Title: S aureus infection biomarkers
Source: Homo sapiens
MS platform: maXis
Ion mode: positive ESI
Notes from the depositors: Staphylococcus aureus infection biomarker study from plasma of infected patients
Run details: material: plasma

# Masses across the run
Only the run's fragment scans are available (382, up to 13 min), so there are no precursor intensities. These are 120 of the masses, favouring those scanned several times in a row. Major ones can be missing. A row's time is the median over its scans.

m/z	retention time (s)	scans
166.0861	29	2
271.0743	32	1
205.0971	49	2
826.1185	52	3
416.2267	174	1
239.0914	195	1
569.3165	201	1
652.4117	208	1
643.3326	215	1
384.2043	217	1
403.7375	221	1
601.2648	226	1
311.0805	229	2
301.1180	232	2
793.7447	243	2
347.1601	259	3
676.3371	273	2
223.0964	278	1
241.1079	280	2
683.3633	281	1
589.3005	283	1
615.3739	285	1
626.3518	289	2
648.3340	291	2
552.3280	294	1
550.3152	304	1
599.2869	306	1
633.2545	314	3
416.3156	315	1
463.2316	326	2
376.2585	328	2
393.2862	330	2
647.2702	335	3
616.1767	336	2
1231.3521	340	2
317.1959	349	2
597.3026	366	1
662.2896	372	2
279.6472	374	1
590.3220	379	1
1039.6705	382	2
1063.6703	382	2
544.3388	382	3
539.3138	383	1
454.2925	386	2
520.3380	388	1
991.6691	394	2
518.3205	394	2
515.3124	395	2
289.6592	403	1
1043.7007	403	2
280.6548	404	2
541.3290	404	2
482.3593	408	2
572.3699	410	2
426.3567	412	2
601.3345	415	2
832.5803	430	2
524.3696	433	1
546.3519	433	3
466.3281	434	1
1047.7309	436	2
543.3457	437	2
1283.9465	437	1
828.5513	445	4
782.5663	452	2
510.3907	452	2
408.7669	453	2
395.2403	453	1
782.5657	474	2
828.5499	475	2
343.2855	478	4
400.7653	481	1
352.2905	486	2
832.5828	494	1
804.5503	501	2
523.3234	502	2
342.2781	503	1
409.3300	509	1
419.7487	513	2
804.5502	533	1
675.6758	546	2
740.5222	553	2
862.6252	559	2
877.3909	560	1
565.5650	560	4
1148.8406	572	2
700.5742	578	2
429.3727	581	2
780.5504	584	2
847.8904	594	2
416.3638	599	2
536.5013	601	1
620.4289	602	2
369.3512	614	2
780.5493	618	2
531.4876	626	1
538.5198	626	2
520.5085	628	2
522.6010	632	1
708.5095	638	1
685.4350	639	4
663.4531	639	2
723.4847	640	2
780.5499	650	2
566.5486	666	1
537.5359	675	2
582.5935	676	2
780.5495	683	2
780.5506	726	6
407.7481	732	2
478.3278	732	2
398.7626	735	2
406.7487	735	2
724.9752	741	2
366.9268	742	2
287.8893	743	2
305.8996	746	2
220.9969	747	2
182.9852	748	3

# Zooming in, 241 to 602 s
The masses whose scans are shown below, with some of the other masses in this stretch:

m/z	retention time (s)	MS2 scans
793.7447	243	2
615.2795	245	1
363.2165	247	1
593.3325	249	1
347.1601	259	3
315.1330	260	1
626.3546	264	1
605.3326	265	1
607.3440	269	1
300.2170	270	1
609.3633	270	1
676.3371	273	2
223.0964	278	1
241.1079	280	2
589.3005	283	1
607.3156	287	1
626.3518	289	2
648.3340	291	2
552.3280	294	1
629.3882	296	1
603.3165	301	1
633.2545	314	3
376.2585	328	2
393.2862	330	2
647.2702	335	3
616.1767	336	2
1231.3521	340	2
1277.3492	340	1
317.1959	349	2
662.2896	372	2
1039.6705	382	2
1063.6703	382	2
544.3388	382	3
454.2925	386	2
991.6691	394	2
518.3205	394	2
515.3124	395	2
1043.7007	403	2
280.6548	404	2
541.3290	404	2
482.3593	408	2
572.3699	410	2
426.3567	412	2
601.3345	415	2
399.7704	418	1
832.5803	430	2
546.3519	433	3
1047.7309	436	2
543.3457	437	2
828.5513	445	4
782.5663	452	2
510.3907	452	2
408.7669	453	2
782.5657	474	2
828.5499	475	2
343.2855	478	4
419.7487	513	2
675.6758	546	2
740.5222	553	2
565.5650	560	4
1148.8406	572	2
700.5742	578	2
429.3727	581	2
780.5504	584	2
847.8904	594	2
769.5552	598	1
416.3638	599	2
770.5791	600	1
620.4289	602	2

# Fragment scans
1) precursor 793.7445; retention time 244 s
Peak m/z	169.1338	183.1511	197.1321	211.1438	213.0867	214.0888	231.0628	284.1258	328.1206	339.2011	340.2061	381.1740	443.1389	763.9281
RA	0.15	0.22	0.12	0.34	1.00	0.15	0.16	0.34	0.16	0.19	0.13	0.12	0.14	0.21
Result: Small ions: 169.1338 C9H17N2O+.

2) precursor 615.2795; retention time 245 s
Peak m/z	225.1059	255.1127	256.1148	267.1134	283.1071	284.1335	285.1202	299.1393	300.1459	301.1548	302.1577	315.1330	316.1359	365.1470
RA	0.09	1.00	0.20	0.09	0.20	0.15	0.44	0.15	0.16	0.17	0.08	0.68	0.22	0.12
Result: Likely formula C34H38N4O7 ([M+H]+, ion C34H39N4O7+). (p = 0.94).
Fragment ions: 255.1127 = C15H15N2O2+; 267.1134 = C16H15N2O2+; 283.1071 = C16H15N2O3+; 299.1393 = C17H19N2O3+; 300.1459 = C17H20N2O3+•; 301.1548 = C17H21N2O3+; 315.1330 = C17H19N2O4+

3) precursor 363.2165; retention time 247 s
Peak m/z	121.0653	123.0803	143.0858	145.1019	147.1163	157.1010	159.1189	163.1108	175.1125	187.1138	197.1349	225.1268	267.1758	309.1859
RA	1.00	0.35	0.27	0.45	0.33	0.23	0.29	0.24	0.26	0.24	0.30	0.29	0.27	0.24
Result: [M+H]+ of C21H30O5. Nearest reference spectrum Hydrocortisone, C1CC(O)(C(=O)CO)C2(C)CC(O)C3C(CCC4=CC(=O)CCC43C)C12; the fit is partial, so an isomer is as likely. Compound class: Lipids and lipid-like molecules / Steroids and steroid derivatives.
Fragment ions: 121.0653 = C8H9O+; 123.0803 = C8H11O+; 143.0858 = C11H11+; 145.1019 = C11H13+; 147.1163 = C11H15+; 157.1010 = C12H13+; 163.1108 = C11H15O+; 175.1125 = C12H15O+ (loss of C9H16O4); 267.1758 = C19H23O+; 309.1859 = C21H25O2+ (loss of 3 H2O)

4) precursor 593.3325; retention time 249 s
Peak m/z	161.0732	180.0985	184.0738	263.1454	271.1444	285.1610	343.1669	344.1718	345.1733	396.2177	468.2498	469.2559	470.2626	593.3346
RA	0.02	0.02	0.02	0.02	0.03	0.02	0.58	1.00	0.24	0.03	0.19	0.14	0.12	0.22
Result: Likely formula C33H44N4O6 ([M+H]+, ion C33H45N4O6+). (p = 0.73). Likely class: Tetrapyrroles and derivatives.
Candidates for C33H44N4O6 [M+H]+, with the chance of each: 16% CCC1=C(C)C(Cc2[nH]c(C=C3N=C(CC4NC(=O)C(C)C4CC)C(C)=C3CCC(=O)O)c(CCC(=O)O)c2C)NC1=O (in silico); 84% none of these
Fragment ions: 344.1718 = C19H24N2O4+•; 469.2559 = C28H37O6+ (loss of C5H8N4); 470.2626 = C26H36N3O5+ (loss of C7H9NO); 593.3346 = C33H45N4O6+ precursor

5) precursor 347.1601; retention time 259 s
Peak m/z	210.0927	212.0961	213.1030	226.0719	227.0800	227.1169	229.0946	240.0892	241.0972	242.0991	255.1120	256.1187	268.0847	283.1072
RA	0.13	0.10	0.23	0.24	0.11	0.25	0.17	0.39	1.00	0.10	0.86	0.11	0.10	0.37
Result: Likely formula C18H22N2O5 ([M+H]+, ion C18H23N2O5+). (p = 0.94).
Fragment ions: 213.1030 = C13H13N2O+ (loss of C5H10O4); 226.0719 = C10H12NO5+ (loss of C8H11N); 227.0800 = C13H11N2O2+ (loss of C5H12O3); 227.1169 = C14H15N2O+ (loss of C4H8O4); 229.0946 = C10H15NO5+•; 240.0892 = C14H12N2O2+•; 241.0972 = C14H13N2O2+ (loss of C4H10O3); 255.1120 = C15H15N2O2+ (loss of C3H8O3); 256.1187 = C12H18NO5+ (loss of C6H5N); 283.1072 = C16H15N2O3+

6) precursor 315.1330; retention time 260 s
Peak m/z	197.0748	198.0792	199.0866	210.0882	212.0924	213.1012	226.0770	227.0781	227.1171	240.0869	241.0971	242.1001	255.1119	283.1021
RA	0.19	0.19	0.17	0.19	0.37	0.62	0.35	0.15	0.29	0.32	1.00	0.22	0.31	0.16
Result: Likely formula C17H18N2O4 ([M+H]+, ion C17H19N2O4+). A better scan would help confirm this. (p = 0.86).
Fragment ions: 198.0792 = C12H10N2O+•; 199.0866 = C12H11N2O+ (loss of C5H8O3); 210.0882 = C11H14O4+•; 212.0924 = C10H14NO4+ (loss of C7H5N); 213.1012 = C13H13N2O+ (loss of C4H6O3); 227.1171 = C14H15N2O+ (loss of C3H4O3); 241.0971 = C14H13N2O2+ (loss of C3H6O2); 255.1119 = C15H15N2O2+ (loss of C2H4O2)

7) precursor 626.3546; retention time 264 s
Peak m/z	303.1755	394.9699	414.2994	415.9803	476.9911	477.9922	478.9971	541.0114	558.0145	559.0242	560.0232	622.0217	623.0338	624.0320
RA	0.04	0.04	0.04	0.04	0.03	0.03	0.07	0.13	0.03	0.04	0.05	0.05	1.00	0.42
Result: Ion formula C32H52NO11+; adduct and structure open. Much of the strong signal is not assigned to this ion.

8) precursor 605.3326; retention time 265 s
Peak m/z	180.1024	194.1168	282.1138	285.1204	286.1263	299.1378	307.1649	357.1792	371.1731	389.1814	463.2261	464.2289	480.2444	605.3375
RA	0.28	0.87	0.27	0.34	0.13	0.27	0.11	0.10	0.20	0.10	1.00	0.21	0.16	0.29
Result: Likely formula C34H44N4O6 ([M+H]+, ion C34H45N4O6+). A better scan would help confirm this. (p = 0.74).
Fragment ions: 180.1024 = C10H14NO2+; 194.1168 = C11H16NO2+; 282.1138 = C17H16NO3+; 299.1378 = C17H19N2O3+; 307.1649 = C16H23N2O4+; 357.1792 = C20H25N2O4+; 389.1814 = C19H25N4O5+; 463.2261 = C32H31O3+; 605.3375 = C34H45N4O6+ precursor

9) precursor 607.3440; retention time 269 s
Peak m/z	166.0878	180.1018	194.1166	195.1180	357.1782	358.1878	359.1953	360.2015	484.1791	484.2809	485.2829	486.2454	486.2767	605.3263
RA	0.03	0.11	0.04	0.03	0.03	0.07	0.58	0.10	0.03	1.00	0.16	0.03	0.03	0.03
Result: Likely formula C34H46N4O6 ([M+H]+, ion C34H47N4O6+). (p = 0.94). Likely class: Tetrapyrroles and derivatives.
Candidates for C34H46N4O6 [M+H]+, with the chance of each: 10% CCC1=C(C)C(C(C)c2[nH]c(Cc3[nH]c(CC4NC(=O)C(C)=C4CC)c(C)c3CCC(=O)O)c(CCC(=O)O)c2C)NC1=O; 3% C=CC1=C(C)C(Cc2[nH]c(CC3N=C(CC4NC(=O)C(C)C4CC)C(C)=C3CCC(=O)O)c(CCC(=O)OC)c2C)NC1=O (in silico); 87% none of these
Fragment ions: 180.1018 = C10H14NO2+; 194.1166 = C11H16NO2+; 359.1953 = C20H27N2O4+

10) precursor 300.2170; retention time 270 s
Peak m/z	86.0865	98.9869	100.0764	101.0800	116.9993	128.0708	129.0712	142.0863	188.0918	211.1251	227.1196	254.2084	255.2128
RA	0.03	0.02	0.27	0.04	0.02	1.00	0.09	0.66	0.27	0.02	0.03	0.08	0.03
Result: Likely formula C16H29NO4 ([M+H]+, ion C16H30NO4+). (p = 0.98). Likely class: Carboxylic acids and derivatives.
Candidates for C16H29NO4 [M+H]+, with the chance of each: 22% 4-(2-ethylhexoxy)-4-oxo-2-pyrrolidin-1-ylbutanoic acid, CCCCC(CC)COC(=O)CC(C(=O)O)N1CCCC1; 8% CCCCC(CC)COC(=O)CCN1CCCC1C(=O)O (in silico); 70% none of these
Fragment ions: 100.0764 = C5H10NO+; 128.0708 = C6H10NO2+ (loss of C10H20O2); 142.0863 = C7H12NO2+ (loss of C9H18O2); 188.0918 = C8H14NO4+ (loss of C8H16)

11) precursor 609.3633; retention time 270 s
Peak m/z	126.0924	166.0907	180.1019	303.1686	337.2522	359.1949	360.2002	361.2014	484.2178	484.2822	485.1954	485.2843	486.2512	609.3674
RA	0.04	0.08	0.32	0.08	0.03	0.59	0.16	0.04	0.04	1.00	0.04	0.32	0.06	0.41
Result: Tentative composition C34H49N4O6+. A better scan would help confirm this. (p = 0.71).
Candidates for C34H48N4O6 [M+H]+, with the chance of each: 10% CCC1C(=O)NC(C(C)C2=NC(=Cc3[nH]c(CC4NC(=O)C(C)C4CC)c(C)c3CCC(=O)O)C(CCC(=O)O)=C2C)C1C; 90% none of these
Fragment ions: 180.1019 = C10H14NO2+; 303.1686 = C17H23N2O3+; 359.1949 = C20H27N2O4+; 609.3674 = C34H49N4O6+ precursor

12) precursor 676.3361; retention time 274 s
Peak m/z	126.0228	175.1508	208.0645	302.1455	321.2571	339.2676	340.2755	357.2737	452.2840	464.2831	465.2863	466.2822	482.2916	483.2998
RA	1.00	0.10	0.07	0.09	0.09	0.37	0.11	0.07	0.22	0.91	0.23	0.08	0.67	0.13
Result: Likely formula C32H53NO12S ([M+H]+, ion C32H54NO12S+). (p = 0.85). Likely class: Steroids and steroid derivatives.
Candidates for C32H53NO12S [M+H]+, with the chance of each: 4% CC(CCC(=O)NCCS(=O)(=O)O)C1CCC2C3C(O)CC4CC(OC5OC(C(=O)O)C(O)C(O)C5O)CCC4(C)C3CCC12C (in silico); 4% CC(CCC(=O)NCCS(=O)(=O)O)C1CCC2C3CC(O)C4CC(OC5OC(C(=O)O)C(O)C(O)C5O)CCC4(C)C3CCC12C; 3% CC(CCC(=O)NCCS(=O)(=O)O)C1CCC2C3C(OC4OC(C(=O)O)C(O)C(O)C4O)CC4CC(O)CCC4(C)C3CCC12C (in silico); 89% none of these
Fragment ions: 126.0228 = C2H8NO3S+; 175.1508 = C10H23S+; 208.0645 = C7H14NO4S+; 302.1455 = C10H24NO9+; 321.2571 = C24H33+; 339.2676 = C24H35O+; 340.2755 = C24H36O+•; 483.2998 = C23H47O8S+ (loss of C9H7NO4)

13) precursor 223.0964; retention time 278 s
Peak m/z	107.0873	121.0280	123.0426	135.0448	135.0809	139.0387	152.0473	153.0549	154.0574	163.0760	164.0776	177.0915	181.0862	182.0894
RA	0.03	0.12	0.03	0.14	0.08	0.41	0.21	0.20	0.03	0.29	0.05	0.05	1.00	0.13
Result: Ion formula C12H15O4+; adduct and structure open. (p = 1.00). Likely class: Fatty Acyls.
Fragment ions: 121.0280 = C7H5O2+ (loss of C5H10O2); 135.0448 = C8H7O2+ (loss of C4H8O2); 135.0809 = C9H11O+ (loss of C3H4O3); 139.0387 = C7H7O3+ (loss of C5H8O); 152.0473 = C8H8O3+•; 153.0549 = C8H9O3+ (loss of C4H6O); 163.0760 = C10H11O2+ (loss of C2H4O2); 177.0915 = C11H13O2+ (loss of CH2O2); 181.0862 = C10H13O3+ (loss of C2H2O)

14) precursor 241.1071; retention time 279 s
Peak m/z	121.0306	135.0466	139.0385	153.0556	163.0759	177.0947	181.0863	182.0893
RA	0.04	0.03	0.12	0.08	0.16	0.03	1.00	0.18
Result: Tentatively CMPF, CCCc1oc(CCC(=O)O)c(C(=O)O)c1C (C12H16O5, [M+H]+). (p = 0.68). Likely class: Fatty Acyls.
Candidates for C12H16O5 [M+H]+, with the chance of each: 68% CMPF, CCCc1oc(CCC(=O)O)c(C(=O)O)c1C; 4% 3-methyl-5-carboxypropyl-2-furanpropanoic acid, Cc1cc(CCCC(=O)O)oc1CCC(=O)O; 28% none of these
Fragment ions: 139.0385 = C7H7O3+ (loss of C5H10O2); 163.0759 = C10H11O2+ (loss of C2H6O3); 181.0863 = C10H13O3+ (loss of C2H4O2)

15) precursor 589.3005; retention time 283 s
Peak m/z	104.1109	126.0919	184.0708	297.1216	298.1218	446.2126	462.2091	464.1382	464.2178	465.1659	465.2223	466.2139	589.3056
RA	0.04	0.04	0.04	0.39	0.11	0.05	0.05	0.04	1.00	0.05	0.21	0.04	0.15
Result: Likely formula C33H40N4O6 ([M+H]+, ion C33H41N4O6+). (p = 0.76). Likely class: Tetrapyrroles and derivatives.
Candidates for C33H40N4O6 [M+H]+, with the chance of each: 44% C=CC1=C(C)C(C=c2[nH]c(=Cc3[nH]c(CC4NC(=O)C(C)C4CC)c(C)c3CCC(=O)O)c(CCC(=O)O)c2C)=NC1=O; 56% none of these
Fragment ions: 297.1216 = C17H17N2O3+; 298.1218 = C21H16NO+; 446.2126 = C31H28NO2+; 464.2178 = C26H30N3O5+ (loss of C7H11NO); 589.3056 = C33H41N4O6+ precursor

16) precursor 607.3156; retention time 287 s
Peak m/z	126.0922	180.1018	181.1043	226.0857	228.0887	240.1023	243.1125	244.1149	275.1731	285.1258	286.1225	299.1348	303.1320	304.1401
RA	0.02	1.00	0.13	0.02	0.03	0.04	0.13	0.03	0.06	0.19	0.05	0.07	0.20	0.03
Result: Tentative composition C33H43N4O7+. (p = 0.82). Likely class: Tetrapyrroles and derivatives. A better scan would help confirm this.
Fragment ions: 180.1018 = C10H14NO2+; 243.1125 = C14H15N2O2+; 286.1225 = C20H16NO+; 299.1348 = C12H19N4O5+; 303.1320 = C16H19N2O4+

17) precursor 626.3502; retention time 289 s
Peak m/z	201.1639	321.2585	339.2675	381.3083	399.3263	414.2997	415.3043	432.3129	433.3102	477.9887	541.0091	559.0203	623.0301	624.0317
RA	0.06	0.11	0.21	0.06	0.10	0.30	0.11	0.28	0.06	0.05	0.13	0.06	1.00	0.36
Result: Likely formula C32H51NO11 ([M+H]+, ion C32H52NO11+). Much of the strong signal is not assigned to this ion.

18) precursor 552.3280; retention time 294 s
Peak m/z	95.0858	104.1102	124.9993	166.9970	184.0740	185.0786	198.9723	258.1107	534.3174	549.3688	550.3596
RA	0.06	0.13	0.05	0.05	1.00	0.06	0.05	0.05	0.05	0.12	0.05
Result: A weak lead: LPC 18:2;O2, C26H50NO9P, [M+H]+. A better scan would help confirm this. (p = 0.69).
Fragment ions: 95.0858 = C7H11+; 124.9993 = C2H6O4P+; 534.3174 = C26H49NO8P+ (loss of H2O)

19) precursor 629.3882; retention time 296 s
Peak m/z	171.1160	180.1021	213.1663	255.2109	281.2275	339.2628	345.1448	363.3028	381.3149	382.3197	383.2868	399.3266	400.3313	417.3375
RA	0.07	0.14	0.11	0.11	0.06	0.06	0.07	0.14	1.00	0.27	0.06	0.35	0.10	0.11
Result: Ion formula C33H57O11+; adduct and structure open. A better scan would help confirm this. Much of the strong signal is not assigned to this ion.

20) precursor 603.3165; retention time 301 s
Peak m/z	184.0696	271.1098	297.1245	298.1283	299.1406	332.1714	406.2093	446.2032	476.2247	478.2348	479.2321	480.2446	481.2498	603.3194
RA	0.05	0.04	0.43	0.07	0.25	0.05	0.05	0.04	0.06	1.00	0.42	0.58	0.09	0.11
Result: Likely formula C34H42N4O6 ([M+H]+, ion C34H43N4O6+). (p = 0.90). Likely class: Tetrapyrroles and derivatives.
Fragment ions: 297.1245 = C17H17N2O3+; 476.2247 = C32H30NO3+; 479.2321 = C31H31N2O3+; 603.3194 = C34H43N4O6+ precursor

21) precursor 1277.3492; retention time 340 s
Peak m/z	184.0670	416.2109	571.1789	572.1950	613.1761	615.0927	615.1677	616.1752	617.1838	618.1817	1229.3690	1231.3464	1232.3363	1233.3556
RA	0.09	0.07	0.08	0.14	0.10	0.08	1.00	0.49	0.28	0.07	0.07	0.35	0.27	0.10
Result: Neutral losses: CO2 to 1233.3556, CH2O2 to 1231.3464.

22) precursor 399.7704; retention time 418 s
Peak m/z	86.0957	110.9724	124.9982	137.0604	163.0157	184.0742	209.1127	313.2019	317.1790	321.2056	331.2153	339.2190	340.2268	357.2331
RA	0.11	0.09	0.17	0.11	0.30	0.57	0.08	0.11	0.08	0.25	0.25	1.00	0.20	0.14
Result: Small ions: 137.0604 C8H9O2+, 86.0957 C5H12N+.

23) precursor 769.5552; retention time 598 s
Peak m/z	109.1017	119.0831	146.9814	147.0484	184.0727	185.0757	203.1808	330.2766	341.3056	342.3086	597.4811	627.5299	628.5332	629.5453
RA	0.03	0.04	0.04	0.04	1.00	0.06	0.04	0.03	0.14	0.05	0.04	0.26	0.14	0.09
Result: Ion formula C43H79NO8P+; adduct and structure open. (p = 0.96) Likely class: Glycerophospholipids. What was isolated is the M+1 isotope of that ion.

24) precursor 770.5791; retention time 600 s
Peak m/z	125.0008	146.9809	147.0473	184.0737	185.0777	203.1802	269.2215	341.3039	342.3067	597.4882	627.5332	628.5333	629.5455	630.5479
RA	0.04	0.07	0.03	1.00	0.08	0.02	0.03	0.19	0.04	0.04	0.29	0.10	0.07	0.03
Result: A weak lead: SM 37:5;O3, C42H77N2O7P, [M+NH4]+. (p = 0.59).
Fragment ions: 341.3039 = C21H41O3+

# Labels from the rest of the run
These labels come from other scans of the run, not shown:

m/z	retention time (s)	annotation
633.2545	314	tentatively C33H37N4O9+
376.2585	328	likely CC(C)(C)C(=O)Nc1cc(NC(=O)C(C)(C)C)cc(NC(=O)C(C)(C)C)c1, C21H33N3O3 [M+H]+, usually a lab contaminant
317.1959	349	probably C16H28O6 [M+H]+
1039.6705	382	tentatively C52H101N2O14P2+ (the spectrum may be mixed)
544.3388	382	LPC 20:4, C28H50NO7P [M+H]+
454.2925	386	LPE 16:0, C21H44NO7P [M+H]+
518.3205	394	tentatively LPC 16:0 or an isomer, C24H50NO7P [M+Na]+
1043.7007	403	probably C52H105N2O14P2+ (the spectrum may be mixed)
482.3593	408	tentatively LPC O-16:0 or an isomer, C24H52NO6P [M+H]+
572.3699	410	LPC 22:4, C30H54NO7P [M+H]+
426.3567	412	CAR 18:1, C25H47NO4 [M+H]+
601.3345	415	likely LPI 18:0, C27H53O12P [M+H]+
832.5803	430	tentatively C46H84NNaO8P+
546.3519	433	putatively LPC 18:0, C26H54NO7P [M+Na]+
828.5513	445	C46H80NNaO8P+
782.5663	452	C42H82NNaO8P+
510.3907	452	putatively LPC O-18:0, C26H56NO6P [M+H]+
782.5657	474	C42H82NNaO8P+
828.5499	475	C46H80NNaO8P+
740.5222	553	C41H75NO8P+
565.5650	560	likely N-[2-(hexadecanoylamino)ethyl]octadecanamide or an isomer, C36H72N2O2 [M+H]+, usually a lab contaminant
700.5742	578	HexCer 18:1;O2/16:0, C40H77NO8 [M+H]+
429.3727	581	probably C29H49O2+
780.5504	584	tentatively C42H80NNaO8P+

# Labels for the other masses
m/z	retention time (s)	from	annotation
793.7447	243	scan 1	unlabelled
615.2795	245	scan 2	probably C34H38N4O7 [M+H]+
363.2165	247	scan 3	tentatively Hydrocortisone or an isomer, C21H30O5 [M+H]+
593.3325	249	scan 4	probably C33H44N4O6 [M+H]+
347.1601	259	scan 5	probably C18H22N2O5 [M+H]+
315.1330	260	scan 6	probably C17H18N2O4 [M+H]+
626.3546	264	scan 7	probably C32H52NO11+ (the spectrum may be mixed)
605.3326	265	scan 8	probably C34H44N4O6 [M+H]+
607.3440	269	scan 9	probably C34H46N4O6 [M+H]+
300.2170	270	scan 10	probably C16H29NO4 [M+H]+
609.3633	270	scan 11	tentatively C34H49N4O6+
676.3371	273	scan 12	probably C32H53NO12S [M+H]+
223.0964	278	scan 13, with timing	probably [M+H-H2O]+ of the molecule that gives 241.1079 (tentatively CMPF)
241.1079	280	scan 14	tentatively CMPF, C12H16O5 [M+H]+
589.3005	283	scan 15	probably C33H40N4O6 [M+H]+
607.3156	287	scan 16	tentatively C33H43N4O7+
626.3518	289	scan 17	probably C32H51NO11 [M+H]+ (the spectrum may be mixed)
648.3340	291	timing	probably [M+Na]+ of the molecule that gives 626.3518 (C32H51NO11)
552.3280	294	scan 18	tentatively LPC 18:2;O2, C26H50NO9P [M+H]+
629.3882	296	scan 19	probably C33H57O11+ (the spectrum may be mixed)
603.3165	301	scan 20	probably C34H42N4O6 [M+H]+
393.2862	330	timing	probably [M+NH4]+ of the molecule that gives 376.2585 (C21H33N3O3), usually a lab contaminant
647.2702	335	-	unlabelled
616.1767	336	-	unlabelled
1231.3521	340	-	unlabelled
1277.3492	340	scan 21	unlabelled
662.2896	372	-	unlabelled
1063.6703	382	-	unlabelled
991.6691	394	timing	probably [2M+H]+ of the molecule that gives 518.3205 (tentatively LPC 16:0 or an isomer)
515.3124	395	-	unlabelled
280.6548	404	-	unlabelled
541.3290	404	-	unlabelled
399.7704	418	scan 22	unlabelled
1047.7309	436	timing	probably [2M+H]+ of the molecule that gives 546.3519 (putatively LPC 18:0)
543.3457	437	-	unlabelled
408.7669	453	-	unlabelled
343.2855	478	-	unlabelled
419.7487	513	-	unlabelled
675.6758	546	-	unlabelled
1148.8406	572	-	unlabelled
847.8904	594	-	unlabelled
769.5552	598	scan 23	perhaps an isotope peak of C43H79NO8P+
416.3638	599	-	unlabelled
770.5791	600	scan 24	tentatively SM 37:5;O3, C42H77N2O7P [M+NH4]+
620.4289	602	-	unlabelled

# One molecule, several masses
- At 280 s, 2 masses probably come from one molecule, tentatively CMPF (C12H16O5): 241.1079 [M+H]+ and 223.0964 [M+H-H2O]+.
- At 289 s, 2 masses probably come from one molecule, C32H51NO11: 626.3518 [M+H]+ and 648.3340 [M+Na]+.
- At 328 s, 2 masses probably come from one molecule, likely CC(C)(C)C(=O)Nc1cc(NC(=O)C(C)(C)C)cc(NC(=O)C(C)(C)C)c1 (C21H33N3O3), usually a lab contaminant: 376.2585 [M+H]+ and 393.2862 [M+NH4]+.
- At 394 s, 2 masses probably come from one molecule, tentatively LPC 16:0 or an isomer (C24H50NO7P): 518.3205 [M+Na]+ and 991.6691 [2M+H]+.
- At 433 s, 2 masses probably come from one molecule, putatively LPC 18:0 (C26H54NO7P): 546.3519 [M+Na]+ and 1047.7309 [2M+H]+.